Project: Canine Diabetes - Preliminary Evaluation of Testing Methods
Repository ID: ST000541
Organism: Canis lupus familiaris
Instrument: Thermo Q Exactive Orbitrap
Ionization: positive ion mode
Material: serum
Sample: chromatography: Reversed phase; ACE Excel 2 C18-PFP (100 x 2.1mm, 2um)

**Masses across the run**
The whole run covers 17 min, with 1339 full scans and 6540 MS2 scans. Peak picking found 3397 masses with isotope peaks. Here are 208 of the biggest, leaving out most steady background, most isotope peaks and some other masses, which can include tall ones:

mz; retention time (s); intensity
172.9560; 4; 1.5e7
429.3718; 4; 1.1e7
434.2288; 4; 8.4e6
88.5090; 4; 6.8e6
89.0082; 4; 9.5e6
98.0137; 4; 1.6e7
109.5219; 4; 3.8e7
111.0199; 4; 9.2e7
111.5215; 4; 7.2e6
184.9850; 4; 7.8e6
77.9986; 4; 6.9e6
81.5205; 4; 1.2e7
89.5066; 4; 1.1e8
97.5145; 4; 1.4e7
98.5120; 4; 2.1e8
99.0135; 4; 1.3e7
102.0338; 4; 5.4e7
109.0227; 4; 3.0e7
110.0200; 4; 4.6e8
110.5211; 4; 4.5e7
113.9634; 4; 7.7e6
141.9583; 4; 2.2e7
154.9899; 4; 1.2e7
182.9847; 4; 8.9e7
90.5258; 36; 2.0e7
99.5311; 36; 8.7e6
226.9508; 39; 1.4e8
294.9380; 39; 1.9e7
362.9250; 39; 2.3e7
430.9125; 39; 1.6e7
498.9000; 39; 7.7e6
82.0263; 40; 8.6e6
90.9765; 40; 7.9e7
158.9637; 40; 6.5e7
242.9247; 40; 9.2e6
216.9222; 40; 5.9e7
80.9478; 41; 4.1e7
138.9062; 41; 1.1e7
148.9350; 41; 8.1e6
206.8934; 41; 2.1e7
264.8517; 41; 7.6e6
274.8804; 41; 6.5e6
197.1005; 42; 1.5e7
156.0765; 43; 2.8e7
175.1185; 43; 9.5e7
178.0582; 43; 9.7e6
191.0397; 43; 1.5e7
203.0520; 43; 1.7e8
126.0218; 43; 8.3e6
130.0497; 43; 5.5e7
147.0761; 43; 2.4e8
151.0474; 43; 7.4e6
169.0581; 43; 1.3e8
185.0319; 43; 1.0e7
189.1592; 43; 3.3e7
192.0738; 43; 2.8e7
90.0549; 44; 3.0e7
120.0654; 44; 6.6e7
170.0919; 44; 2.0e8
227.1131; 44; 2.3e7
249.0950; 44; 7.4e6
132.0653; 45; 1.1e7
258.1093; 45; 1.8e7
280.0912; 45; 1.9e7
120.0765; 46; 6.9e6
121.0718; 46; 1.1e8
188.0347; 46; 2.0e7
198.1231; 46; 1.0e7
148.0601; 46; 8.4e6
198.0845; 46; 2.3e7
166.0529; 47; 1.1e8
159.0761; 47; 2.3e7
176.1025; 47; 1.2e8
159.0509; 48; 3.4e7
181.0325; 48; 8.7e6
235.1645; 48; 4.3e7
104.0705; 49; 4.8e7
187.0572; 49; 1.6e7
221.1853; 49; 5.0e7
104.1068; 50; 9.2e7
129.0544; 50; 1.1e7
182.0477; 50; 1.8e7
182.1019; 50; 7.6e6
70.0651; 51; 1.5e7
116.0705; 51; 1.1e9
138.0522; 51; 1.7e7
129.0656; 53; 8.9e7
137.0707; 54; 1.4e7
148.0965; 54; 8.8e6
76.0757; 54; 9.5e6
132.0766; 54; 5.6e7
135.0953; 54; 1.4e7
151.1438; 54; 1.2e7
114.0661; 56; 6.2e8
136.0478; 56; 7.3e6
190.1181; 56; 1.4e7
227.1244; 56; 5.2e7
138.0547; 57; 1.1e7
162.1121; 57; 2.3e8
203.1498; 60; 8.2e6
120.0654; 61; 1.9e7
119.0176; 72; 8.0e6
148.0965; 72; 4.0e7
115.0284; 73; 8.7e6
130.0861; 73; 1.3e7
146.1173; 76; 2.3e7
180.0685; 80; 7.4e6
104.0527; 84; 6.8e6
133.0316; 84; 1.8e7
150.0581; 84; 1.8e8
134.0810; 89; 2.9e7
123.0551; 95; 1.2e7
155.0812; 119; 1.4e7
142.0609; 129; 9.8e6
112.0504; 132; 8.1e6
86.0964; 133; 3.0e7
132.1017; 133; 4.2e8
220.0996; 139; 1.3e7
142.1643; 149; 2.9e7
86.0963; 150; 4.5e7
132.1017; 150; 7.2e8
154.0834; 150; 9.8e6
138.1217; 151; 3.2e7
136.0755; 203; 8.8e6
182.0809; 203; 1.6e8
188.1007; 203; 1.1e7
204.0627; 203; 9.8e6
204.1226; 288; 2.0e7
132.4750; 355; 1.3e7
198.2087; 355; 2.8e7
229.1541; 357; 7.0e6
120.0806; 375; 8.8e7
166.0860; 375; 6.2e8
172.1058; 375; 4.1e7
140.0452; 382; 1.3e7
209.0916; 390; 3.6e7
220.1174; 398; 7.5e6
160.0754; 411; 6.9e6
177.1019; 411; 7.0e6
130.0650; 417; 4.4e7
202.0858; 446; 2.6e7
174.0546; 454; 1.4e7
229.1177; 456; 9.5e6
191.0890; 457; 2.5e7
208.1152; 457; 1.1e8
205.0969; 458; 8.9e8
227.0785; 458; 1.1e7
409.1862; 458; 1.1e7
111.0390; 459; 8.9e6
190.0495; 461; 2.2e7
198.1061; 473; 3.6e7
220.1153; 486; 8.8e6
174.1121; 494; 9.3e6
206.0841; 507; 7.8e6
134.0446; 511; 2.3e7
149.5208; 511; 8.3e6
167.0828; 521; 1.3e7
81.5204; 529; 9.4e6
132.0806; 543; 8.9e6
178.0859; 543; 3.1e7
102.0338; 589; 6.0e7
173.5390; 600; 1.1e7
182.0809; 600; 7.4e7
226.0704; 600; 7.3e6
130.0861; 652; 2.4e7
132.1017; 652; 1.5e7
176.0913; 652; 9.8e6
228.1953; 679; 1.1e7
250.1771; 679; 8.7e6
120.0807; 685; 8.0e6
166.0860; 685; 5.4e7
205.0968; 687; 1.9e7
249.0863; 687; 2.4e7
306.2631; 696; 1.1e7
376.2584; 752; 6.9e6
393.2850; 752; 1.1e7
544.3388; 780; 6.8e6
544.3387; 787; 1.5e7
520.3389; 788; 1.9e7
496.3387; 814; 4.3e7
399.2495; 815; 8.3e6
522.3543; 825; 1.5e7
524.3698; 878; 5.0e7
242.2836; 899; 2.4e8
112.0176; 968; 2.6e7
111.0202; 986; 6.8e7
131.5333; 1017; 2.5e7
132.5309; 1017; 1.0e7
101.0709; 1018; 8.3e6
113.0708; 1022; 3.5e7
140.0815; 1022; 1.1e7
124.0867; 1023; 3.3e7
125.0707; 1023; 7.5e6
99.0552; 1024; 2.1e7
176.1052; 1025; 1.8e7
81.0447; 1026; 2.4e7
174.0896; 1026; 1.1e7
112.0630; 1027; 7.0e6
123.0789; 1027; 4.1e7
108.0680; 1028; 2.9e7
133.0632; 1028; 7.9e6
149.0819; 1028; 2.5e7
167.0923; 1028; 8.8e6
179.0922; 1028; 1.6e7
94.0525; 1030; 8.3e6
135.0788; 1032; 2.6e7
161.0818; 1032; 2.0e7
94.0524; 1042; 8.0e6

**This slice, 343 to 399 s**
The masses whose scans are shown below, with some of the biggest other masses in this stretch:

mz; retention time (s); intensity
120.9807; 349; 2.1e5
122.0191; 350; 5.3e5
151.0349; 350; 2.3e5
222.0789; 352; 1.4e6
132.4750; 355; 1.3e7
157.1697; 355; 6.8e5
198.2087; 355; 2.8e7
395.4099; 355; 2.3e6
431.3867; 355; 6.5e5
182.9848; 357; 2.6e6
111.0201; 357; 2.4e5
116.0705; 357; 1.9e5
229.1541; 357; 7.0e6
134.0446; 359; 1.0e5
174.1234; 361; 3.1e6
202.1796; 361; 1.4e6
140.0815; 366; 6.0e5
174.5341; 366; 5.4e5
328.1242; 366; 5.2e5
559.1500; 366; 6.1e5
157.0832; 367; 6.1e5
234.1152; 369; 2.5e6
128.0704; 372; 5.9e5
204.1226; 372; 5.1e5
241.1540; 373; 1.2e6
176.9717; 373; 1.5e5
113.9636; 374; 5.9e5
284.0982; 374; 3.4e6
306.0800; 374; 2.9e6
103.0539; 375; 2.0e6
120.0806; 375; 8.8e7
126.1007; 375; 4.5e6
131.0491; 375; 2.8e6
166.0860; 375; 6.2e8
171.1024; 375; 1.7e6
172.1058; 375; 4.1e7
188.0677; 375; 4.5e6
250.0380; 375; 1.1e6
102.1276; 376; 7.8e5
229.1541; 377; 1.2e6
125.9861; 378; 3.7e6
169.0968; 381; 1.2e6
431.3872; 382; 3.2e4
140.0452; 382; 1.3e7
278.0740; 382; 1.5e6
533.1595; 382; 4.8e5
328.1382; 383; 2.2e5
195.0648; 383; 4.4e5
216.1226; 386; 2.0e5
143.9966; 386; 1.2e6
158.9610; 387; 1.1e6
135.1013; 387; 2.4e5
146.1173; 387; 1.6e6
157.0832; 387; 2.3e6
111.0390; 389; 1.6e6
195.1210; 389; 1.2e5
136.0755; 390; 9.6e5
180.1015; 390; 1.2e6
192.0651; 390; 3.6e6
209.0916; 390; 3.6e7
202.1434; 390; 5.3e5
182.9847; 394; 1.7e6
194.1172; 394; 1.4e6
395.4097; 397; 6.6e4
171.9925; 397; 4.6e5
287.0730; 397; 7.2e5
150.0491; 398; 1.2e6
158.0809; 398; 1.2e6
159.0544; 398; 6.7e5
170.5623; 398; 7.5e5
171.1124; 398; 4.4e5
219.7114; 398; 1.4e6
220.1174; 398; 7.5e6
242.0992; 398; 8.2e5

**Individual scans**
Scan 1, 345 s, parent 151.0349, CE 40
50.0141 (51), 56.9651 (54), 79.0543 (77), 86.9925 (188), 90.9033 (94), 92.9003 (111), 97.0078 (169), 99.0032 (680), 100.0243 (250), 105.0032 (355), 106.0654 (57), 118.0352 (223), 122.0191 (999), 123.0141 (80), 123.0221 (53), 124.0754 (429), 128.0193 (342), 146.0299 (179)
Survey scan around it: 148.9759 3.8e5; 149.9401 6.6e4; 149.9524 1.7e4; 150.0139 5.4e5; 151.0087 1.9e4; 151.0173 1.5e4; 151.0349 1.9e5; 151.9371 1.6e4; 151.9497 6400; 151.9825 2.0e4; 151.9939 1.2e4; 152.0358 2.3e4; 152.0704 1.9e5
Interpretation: Probably not a sample metabolite as such: magnesium adduct ion, MgC5H7N2O2+.

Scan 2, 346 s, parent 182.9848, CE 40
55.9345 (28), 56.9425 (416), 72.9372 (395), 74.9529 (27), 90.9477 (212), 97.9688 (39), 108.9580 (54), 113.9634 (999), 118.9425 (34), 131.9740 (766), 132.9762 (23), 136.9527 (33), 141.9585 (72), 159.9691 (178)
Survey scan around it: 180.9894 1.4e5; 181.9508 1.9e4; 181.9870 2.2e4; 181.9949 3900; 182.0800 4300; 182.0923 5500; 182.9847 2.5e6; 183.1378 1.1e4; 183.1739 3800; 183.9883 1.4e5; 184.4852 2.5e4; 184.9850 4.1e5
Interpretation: Reads as inorganic or metal-containing ion.

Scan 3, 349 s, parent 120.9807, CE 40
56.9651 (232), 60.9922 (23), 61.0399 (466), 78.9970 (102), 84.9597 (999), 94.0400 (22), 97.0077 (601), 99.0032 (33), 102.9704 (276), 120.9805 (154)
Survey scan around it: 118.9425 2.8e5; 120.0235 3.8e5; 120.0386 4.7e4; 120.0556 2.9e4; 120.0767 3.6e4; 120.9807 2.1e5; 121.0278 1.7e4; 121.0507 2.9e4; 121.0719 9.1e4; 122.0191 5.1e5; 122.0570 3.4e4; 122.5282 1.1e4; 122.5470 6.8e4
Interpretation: Reads as inorganic or metal-containing ion.

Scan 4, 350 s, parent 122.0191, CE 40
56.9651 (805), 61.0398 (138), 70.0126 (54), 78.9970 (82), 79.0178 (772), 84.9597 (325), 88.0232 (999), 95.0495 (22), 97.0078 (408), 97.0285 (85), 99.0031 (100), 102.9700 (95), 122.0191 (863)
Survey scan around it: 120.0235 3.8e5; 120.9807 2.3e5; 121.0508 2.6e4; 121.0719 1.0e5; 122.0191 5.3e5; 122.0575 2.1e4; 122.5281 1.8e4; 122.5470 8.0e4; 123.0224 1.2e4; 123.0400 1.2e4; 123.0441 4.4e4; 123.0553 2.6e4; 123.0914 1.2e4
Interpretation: No annotation.

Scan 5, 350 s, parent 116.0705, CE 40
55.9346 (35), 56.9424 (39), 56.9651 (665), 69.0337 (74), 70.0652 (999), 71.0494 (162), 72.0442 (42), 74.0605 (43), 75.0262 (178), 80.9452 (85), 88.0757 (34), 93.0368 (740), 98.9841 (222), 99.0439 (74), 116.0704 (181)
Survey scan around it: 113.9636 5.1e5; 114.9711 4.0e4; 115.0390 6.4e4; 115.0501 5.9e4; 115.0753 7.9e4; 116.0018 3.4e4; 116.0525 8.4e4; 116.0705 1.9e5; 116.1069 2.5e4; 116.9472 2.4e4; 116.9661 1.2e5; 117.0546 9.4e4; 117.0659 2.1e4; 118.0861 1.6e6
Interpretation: Ion formula probably C5H10NO2+. Much of the strong signal is not assigned to this ion. The spectrum may be mixed.

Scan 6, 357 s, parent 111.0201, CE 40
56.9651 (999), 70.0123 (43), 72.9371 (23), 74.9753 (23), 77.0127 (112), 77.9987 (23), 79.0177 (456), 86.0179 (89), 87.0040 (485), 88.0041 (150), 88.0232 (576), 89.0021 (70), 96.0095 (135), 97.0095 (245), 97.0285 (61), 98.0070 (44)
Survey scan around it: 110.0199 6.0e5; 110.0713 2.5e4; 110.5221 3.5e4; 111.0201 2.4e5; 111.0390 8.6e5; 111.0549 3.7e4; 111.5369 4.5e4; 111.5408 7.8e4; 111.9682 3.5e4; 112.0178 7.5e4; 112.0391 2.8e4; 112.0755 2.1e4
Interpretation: Not annotated. The spectrum may be mixed.

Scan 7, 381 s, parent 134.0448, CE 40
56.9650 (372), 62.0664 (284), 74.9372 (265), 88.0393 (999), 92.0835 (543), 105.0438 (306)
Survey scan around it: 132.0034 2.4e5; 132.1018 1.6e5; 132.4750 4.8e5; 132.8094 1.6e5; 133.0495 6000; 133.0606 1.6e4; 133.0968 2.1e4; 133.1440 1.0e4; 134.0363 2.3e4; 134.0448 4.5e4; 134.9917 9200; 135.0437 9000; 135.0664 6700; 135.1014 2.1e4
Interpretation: C4H8NO4+; most likely C4H7NO4 as [M+H]+. No structure assigned. Much of the strong signal is not assigned to this ion.

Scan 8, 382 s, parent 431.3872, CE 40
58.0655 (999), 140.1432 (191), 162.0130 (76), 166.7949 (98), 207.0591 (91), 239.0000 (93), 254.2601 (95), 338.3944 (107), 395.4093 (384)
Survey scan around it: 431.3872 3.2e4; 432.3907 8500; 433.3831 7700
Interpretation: Unknown.

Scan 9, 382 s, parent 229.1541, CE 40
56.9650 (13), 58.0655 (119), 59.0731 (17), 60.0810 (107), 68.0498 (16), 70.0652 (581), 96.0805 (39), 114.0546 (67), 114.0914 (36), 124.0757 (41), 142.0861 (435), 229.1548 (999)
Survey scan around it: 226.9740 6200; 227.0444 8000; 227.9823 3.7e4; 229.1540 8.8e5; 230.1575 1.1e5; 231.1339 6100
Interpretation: [M]+ of C11H21N2O3; best candidate, uncertain: Tmap, CC(C(=O)N1CCCC1C(=O)[O-])[N+](C)(C)C. Class: Carboxylic acids and derivatives.
Peak formulas, by exact mass:
  58.0655 = C3H8N+
  60.0810 = C3H10N+
  70.0652 = C4H8N+
  96.0805 = C6H10N+
  114.0546 = C5H8NO2+
  114.0914 = C6H12NO+
  124.0757 = C7H10NO+
  142.0861 = C7H12NO2+ loss of C4H9NO
  229.1548 = precursor
Ranked candidates for C11H20N2O3 [M]+:
  Tmap, CC(C(=O)N1CCCC1C(=O)[O-])[N+](C)(C)C, p=69%
  none of these, p=31%

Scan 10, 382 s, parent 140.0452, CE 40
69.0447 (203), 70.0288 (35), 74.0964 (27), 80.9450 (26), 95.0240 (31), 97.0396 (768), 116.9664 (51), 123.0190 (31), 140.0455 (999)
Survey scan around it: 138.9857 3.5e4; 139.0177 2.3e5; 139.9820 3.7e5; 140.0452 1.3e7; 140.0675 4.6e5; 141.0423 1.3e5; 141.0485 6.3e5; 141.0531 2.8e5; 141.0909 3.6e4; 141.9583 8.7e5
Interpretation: C5H6N3O2+; most likely C5H5N3O2 as [M+H]+. No structure assigned.
Peak formulas, by exact mass:
  69.0447 = C3H5N2+ loss of C2HNO2
  70.0288 = C3H4NO+ loss of C2H2N2O
  95.0240 = C4H3N2O+ loss of CH3NO
  97.0396 = C4H5N2O+ loss of HNCO
  123.0190 = C5H3N2O2+ loss of NH3
  140.0455 = precursor
Ranked candidates for C5H5N3O2 [M+H]+:
  5-Formyl-cytosine, Nc1[nH]c(=O)ncc1C=O, p=33%
  5-methanimidoyl-1H-pyrimidine-2,4-dione, N=Cc1c[nH]c(=O)[nH]c1=O, p=5%
  5-hydroxy-3,4-dihydro-1H-pyrrolo[2,3-d]imidazol-2-one, O=c1[nH]c2cc(O)[nH]c2[nH]1, p=4%
  none of these, p=58%

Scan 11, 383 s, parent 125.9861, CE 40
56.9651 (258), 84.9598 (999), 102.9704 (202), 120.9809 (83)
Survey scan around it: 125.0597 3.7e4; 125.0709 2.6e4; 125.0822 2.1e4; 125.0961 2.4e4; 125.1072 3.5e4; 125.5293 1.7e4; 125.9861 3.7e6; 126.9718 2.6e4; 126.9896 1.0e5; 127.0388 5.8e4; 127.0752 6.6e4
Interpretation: Probably not a sample metabolite as such: calcium adduct ion, CaC3H4NO2+.

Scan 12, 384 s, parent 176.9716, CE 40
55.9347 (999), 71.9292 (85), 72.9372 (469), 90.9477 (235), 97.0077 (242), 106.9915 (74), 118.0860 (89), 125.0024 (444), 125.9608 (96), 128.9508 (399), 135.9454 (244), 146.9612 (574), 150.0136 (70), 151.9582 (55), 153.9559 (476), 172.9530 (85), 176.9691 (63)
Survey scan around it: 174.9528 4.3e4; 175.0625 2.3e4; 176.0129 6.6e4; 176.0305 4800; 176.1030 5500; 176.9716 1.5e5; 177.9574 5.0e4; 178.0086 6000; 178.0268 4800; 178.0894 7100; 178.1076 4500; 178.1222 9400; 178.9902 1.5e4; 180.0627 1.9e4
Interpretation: Reads as inorganic or metal-containing ion.

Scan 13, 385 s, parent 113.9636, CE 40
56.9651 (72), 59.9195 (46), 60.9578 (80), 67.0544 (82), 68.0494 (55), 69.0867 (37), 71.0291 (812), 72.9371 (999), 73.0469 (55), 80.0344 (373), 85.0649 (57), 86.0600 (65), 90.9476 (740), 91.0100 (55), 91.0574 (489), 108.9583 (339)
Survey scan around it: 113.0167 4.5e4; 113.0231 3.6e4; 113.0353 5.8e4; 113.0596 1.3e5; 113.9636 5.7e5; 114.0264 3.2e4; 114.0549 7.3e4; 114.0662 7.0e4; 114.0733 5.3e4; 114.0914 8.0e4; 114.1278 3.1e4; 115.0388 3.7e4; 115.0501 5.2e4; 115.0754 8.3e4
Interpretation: Probably not a sample metabolite as such: iron adduct ion, FeC2H4NO+.

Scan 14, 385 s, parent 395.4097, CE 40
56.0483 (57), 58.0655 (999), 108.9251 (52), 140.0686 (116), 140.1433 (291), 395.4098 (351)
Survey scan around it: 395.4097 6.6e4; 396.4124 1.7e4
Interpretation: Tentatively HALS: 61260-55-7, CC1(C)CC(NCCCCCCNC2CC(C)(C)NC(C)(C)C2)CC(C)(C)N1 or a related isomer (C24H50N4, [M+H]+).
Peak formulas, by exact mass:
  58.0655 = C3H8N+
  140.1433 = C9H18N+
  395.4098 = precursor
Ranked candidates for C24H50N4 [M+H]+:
  HALS: 61260-55-7, CC1(C)CC(NCCCCCCNC2CC(C)(C)NC(C)(C)C2)CC(C)(C)N1, p=23%
  none of these, p=77%

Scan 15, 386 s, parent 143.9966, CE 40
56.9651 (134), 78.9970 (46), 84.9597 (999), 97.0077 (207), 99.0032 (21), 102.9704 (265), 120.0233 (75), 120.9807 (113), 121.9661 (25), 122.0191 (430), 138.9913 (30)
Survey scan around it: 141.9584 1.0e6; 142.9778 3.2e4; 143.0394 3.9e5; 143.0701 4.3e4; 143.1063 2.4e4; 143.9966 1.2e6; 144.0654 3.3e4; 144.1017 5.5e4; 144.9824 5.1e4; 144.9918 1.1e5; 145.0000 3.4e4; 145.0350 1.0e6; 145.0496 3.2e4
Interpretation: Reads as inorganic or metal-containing ion. A better scan would help confirm this.

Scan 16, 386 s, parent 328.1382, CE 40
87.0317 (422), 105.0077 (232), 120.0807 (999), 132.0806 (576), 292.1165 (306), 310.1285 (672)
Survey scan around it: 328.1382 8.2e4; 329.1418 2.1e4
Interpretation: Ion formula probably C15H22NO7+.
Peak formulas, by exact mass:
  120.0807 = C8H10N+
  132.0806 = C9H10N+
  310.1285 = C15H20NO6+ loss of H2O
Ranked candidates for C15H21NO7 [M+H]+:
  NC(Cc1ccccc1)C(=O)OCC1(O)OC(CO)C(O)C1O, p=17%
  none of these, p=83%

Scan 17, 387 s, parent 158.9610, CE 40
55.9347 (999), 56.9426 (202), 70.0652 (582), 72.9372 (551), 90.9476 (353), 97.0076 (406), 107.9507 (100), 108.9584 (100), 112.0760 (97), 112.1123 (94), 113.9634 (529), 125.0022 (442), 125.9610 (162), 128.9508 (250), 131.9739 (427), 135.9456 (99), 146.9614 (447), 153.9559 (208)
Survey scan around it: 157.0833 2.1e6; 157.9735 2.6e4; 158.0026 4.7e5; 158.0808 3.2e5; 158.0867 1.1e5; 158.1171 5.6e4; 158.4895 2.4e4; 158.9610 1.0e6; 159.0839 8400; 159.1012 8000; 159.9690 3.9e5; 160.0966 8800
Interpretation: Probably not a sample metabolite as such: iron adduct ion, FeC3H5NO3+.

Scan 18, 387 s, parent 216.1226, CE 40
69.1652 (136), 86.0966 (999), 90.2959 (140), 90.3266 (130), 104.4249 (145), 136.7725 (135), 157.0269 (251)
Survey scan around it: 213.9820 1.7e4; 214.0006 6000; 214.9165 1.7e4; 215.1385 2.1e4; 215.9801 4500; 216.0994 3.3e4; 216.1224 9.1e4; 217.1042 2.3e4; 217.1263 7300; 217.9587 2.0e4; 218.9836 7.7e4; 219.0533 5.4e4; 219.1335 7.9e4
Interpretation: C10H18NO4+; most likely C10H17NO4 as [M+H]+. No structure assigned. Class: Carboxylic acids and derivatives. A better scan would help confirm this.
Peak formulas, by exact mass:
  86.0966 = C5H12N+
Ranked candidates for C10H17NO4 [M+H]+:
  4-methyl-2-(4-oxobutanoylamino)pentanoic acid, CC(C)CC(NC(=O)CCC=O)C(=O)O, p=23%
  CCC(C)C(NC(=O)CCC=O)C(=O)O (in silico), p=10%
  none of these, p=67%

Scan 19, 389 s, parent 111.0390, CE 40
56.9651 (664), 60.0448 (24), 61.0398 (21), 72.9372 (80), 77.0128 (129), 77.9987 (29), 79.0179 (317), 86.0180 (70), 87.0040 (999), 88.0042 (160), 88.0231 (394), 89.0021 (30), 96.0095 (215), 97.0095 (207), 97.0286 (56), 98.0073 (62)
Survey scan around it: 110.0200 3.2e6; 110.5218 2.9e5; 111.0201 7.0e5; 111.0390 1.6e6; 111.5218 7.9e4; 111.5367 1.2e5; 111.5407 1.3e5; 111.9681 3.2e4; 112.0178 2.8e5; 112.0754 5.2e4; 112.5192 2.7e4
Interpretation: No annotation.

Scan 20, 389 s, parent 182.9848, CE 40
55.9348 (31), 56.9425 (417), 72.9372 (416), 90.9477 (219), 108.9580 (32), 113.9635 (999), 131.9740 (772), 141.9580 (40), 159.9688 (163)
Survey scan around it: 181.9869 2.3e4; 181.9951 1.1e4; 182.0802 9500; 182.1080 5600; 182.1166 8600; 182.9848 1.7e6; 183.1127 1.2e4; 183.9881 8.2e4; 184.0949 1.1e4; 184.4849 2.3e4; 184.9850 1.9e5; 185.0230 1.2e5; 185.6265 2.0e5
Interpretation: Reads as inorganic or metal-containing ion.

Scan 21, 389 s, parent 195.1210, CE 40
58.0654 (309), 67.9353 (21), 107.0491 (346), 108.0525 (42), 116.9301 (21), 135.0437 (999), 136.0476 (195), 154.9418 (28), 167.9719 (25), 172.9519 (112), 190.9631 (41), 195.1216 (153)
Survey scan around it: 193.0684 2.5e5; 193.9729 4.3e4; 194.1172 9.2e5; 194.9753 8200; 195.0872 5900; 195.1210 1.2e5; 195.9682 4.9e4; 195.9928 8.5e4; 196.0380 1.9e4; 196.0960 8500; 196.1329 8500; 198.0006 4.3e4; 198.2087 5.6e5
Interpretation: [M]+ of C11H16NO2; best candidate, uncertain: (4-carboxyphenyl)methyl-trimethylazanium, C[N+](C)(C)Cc1ccc(C(=O)O)cc1. What was isolated is the M+1 isotope of that ion.

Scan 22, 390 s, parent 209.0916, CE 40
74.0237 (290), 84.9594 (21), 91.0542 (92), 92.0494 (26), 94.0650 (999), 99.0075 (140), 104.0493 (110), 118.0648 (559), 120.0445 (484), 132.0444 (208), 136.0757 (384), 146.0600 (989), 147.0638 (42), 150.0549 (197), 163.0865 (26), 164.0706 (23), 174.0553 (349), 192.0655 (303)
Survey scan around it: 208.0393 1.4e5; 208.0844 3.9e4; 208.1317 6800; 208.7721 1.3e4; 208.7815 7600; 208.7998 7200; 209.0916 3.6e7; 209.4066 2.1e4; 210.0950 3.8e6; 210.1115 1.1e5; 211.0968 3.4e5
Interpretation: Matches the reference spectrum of Kynurenine. Formula C10H12N2O3, ion [M+H]+, structure Nc1ccccc1C(=O)CC(N)C(=O)O.
Peak formulas, by exact mass:
  74.0237 = C2H4NO2+
  94.0650 = C6H8N+ from *c1ccccc1N
  99.0075 = C4H3O3+
  104.0493 = C7H6N+
  118.0648 = C8H8N+ loss of C2H5NO3
  120.0445 = C7H6NO+ from *C(=O)c1ccccc1N
  132.0444 = C8H6NO+ loss of C2H7NO2
  136.0757 = C8H10NO+ from *CC(=O)c1ccccc1N
  146.0600 = C9H8NO+ loss of CH5NO2
  150.0549 = C8H8NO2+ loss of C2H5NO
  164.0706 = C9H10NO2+ loss of CH3NO
  174.0553 = C10H8NO2+ loss of H2O + NH3
  192.0655 = C10H10NO3+ loss of NH3

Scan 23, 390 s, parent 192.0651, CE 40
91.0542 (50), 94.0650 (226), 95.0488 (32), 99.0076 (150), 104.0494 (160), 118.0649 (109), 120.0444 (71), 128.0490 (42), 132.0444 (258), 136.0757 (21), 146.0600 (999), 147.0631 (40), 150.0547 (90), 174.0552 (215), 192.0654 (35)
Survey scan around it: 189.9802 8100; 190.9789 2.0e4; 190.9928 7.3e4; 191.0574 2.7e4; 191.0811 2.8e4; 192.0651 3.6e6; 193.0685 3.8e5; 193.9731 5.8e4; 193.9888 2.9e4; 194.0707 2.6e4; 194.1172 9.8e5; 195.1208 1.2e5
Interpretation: Elutes with scan 22, and together they fit one molecule, C10H12N2O3, as [M+H]+ there and [M+H-NH3]+ here. That would make the ion C10H10NO3+.
Peak formulas, by exact mass:
  91.0542 = C7H7+
  94.0650 = C6H8N+ loss of C4H2O3
  99.0076 = C4H3O3+ loss of C6H7N
  104.0494 = C7H6N+ loss of C3H4O3
  118.0649 = C8H8N+ loss of C2H2O3
  120.0444 = C7H6NO+ loss of C3H4O2
  128.0490 = C9H6N+ loss of CH2O2 + H2O
  132.0444 = C8H6NO+ loss of C2H4O2
  146.0600 = C9H8NO+ loss of CH2O2
  150.0547 = C8H8NO2+ loss of C2H2O
  174.0552 = C10H8NO2+ loss of H2O
  192.0654 = precursor

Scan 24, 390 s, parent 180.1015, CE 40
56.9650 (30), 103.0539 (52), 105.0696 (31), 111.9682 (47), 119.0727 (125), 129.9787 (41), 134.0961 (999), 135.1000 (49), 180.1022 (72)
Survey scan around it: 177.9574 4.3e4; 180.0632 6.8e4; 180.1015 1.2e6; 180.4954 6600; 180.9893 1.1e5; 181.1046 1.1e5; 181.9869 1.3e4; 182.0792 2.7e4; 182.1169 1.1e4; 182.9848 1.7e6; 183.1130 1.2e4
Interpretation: C10H14NO2+; most likely C10H13NO2 as [M+H]+. No structure assigned.
Peak formulas, by exact mass:
  103.0539 = C8H7+ loss of C2H7NO2
  119.0727 = C8H9N+•
  134.0961 = C9H12N+ loss of CH2O2
  180.1022 = precursor
Ranked candidates for C10H13NO2 [M+H]+:
  N-Methylphenylalanine, CNC(Cc1ccccc1)C(=O)O, p=45%
  none of these, p=55%

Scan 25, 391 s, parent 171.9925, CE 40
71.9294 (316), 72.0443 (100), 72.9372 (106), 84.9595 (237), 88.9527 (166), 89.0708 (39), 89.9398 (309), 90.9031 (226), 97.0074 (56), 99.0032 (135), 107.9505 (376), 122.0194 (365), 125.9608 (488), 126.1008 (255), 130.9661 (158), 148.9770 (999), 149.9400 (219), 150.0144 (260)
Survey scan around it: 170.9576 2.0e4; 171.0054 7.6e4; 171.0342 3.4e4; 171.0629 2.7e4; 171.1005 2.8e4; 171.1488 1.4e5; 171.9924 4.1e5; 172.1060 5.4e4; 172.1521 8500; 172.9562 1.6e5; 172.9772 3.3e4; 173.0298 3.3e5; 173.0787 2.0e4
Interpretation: Reads as inorganic or metal-containing ion.

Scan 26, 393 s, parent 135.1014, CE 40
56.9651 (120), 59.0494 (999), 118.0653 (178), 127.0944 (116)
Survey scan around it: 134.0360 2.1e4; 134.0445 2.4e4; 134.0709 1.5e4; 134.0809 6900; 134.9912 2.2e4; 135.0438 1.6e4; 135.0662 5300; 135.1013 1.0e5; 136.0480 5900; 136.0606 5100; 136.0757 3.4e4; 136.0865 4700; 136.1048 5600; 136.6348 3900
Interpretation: C6H15O3+; most likely C6H14O3 as [M+H]+. No structure assigned.
Peak formulas, by exact mass:
  59.0494 = C3H7O+ loss of C3H8O2
Ranked candidates for C6H14O3 [M+H]+:
  Diglyme, COCCOCCOC, p=16%
  poly(propylene glycol) macromolecule, CC(O)COC(C)CO, p=8%
  2-(1-hydroxypropan-2-yloxy)propan-1-ol, CC(CO)OC(C)CO, p=5%
  1,1'-oxydi-2-propanol, CC(O)COCC(C)O, p=4%
  none of these, p=67%

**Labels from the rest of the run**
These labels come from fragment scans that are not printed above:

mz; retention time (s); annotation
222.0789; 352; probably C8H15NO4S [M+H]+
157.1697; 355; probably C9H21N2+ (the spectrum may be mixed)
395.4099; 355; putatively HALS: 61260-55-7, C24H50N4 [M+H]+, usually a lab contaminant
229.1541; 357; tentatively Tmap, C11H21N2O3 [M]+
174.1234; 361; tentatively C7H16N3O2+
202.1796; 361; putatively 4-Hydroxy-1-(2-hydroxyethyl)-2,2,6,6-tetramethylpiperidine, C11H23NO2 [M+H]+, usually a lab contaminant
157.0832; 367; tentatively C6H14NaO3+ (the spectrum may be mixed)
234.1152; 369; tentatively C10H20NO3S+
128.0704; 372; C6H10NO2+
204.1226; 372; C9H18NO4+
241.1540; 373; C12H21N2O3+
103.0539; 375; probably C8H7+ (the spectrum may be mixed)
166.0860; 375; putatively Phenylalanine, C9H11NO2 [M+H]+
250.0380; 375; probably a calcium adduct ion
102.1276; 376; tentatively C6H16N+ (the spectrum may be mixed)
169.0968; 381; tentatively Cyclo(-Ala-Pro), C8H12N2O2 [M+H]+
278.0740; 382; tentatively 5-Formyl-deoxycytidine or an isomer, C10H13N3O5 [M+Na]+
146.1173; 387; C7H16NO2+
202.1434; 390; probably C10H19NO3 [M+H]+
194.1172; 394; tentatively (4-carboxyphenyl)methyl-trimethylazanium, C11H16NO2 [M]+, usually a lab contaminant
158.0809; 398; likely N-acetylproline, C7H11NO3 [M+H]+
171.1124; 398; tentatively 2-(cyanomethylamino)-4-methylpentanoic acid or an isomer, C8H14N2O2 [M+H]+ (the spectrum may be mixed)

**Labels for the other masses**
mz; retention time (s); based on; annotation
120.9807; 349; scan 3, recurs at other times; probably an inorganic or metal-containing ion (perhaps background, or a peak's tail)
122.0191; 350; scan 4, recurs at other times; unknown (perhaps background, or a peak's tail)
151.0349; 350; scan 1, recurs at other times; probably a magnesium adduct ion (perhaps background, or a peak's tail)
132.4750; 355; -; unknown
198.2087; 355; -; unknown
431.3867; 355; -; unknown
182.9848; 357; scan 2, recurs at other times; probably an inorganic or metal-containing ion (perhaps background, or a peak's tail)
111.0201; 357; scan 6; unknown
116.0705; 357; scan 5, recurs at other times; tentatively C5H10NO2+ (the spectrum may be mixed) (perhaps background, or a peak's tail)
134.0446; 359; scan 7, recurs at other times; probably C4H7NO4 [M+H]+ (the spectrum may be mixed) (perhaps background, or a peak's tail)
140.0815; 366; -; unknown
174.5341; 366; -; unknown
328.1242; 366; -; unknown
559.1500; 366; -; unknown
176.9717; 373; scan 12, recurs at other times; probably an inorganic or metal-containing ion (perhaps background, or a peak's tail)
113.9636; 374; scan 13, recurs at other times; probably an iron adduct ion (perhaps background, or a peak's tail)
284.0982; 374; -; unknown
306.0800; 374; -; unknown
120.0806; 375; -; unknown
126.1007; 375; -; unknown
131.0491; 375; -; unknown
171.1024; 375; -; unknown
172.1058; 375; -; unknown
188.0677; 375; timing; probably [M+Na]+ of the molecule that gives 166.0860 (putatively Phenylalanine)
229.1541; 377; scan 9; tentatively Tmap, C11H21N2O3 [M]+
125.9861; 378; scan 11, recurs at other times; probably a calcium adduct ion (perhaps background, or a peak's tail)
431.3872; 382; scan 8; unknown
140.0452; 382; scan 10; probably C5H5N3O2 [M+H]+
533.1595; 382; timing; probably [2M+Na]+ of the molecule that gives 278.0740 (tentatively 5-Formyl-deoxycytidine or an isomer)
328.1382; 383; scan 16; tentatively C15H22NO7+
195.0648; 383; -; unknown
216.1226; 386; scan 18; probably C10H17NO4 [M+H]+
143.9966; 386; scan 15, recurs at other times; probably an inorganic or metal-containing ion (perhaps background, or a peak's tail)
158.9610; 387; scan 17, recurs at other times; probably an iron adduct ion (perhaps background, or a peak's tail)
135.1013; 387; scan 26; probably C6H14O3 [M+H]+
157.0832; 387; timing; probably [M+Na]+ of the molecule that gives 135.1013 (C6H14O3)
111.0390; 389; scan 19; unknown
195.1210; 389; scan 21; perhaps an isotope peak of C11H16NO2+
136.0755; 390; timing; probably an in-source fragment of the molecule that gives 209.0916 (putatively Kynurenine)
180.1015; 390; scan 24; probably C10H13NO2 [M+H]+
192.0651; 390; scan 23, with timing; probably [M+H-NH3]+ of the molecule that gives 209.0916 (putatively Kynurenine)
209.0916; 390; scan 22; putatively Kynurenine, C10H12N2O3 [M+H]+
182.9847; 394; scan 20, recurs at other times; probably an inorganic or metal-containing ion (perhaps background, or a peak's tail)
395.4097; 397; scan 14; tentatively HALS: 61260-55-7 or an isomer, C24H50N4 [M+H]+, usually a lab contaminant
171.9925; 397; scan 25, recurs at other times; probably an inorganic or metal-containing ion (perhaps background, or a peak's tail)
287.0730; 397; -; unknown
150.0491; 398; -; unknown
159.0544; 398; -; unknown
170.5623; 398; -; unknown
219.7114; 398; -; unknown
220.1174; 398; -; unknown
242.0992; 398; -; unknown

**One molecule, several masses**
- At 375 s, 2 masses probably come from one molecule, putatively Phenylalanine (C9H11NO2): 166.0860 [M+H]+ and 188.0677 [M+Na]+.
- At 382 s, 2 masses probably come from one molecule, tentatively 5-Formyl-deoxycytidine or an isomer (C10H13N3O5): 278.0740 [M+Na]+ and 533.1595 [2M+Na]+.
- At 387 s, 2 masses probably come from one molecule, C6H14O3: 135.1013 [M+H]+ and 157.0832 [M+Na]+.
- At 390 s, 3 masses probably come from one molecule, putatively Kynurenine (C10H12N2O3): 209.0916 [M+H]+, 192.0651 [M+H-NH3]+ and 136.0755 fragment.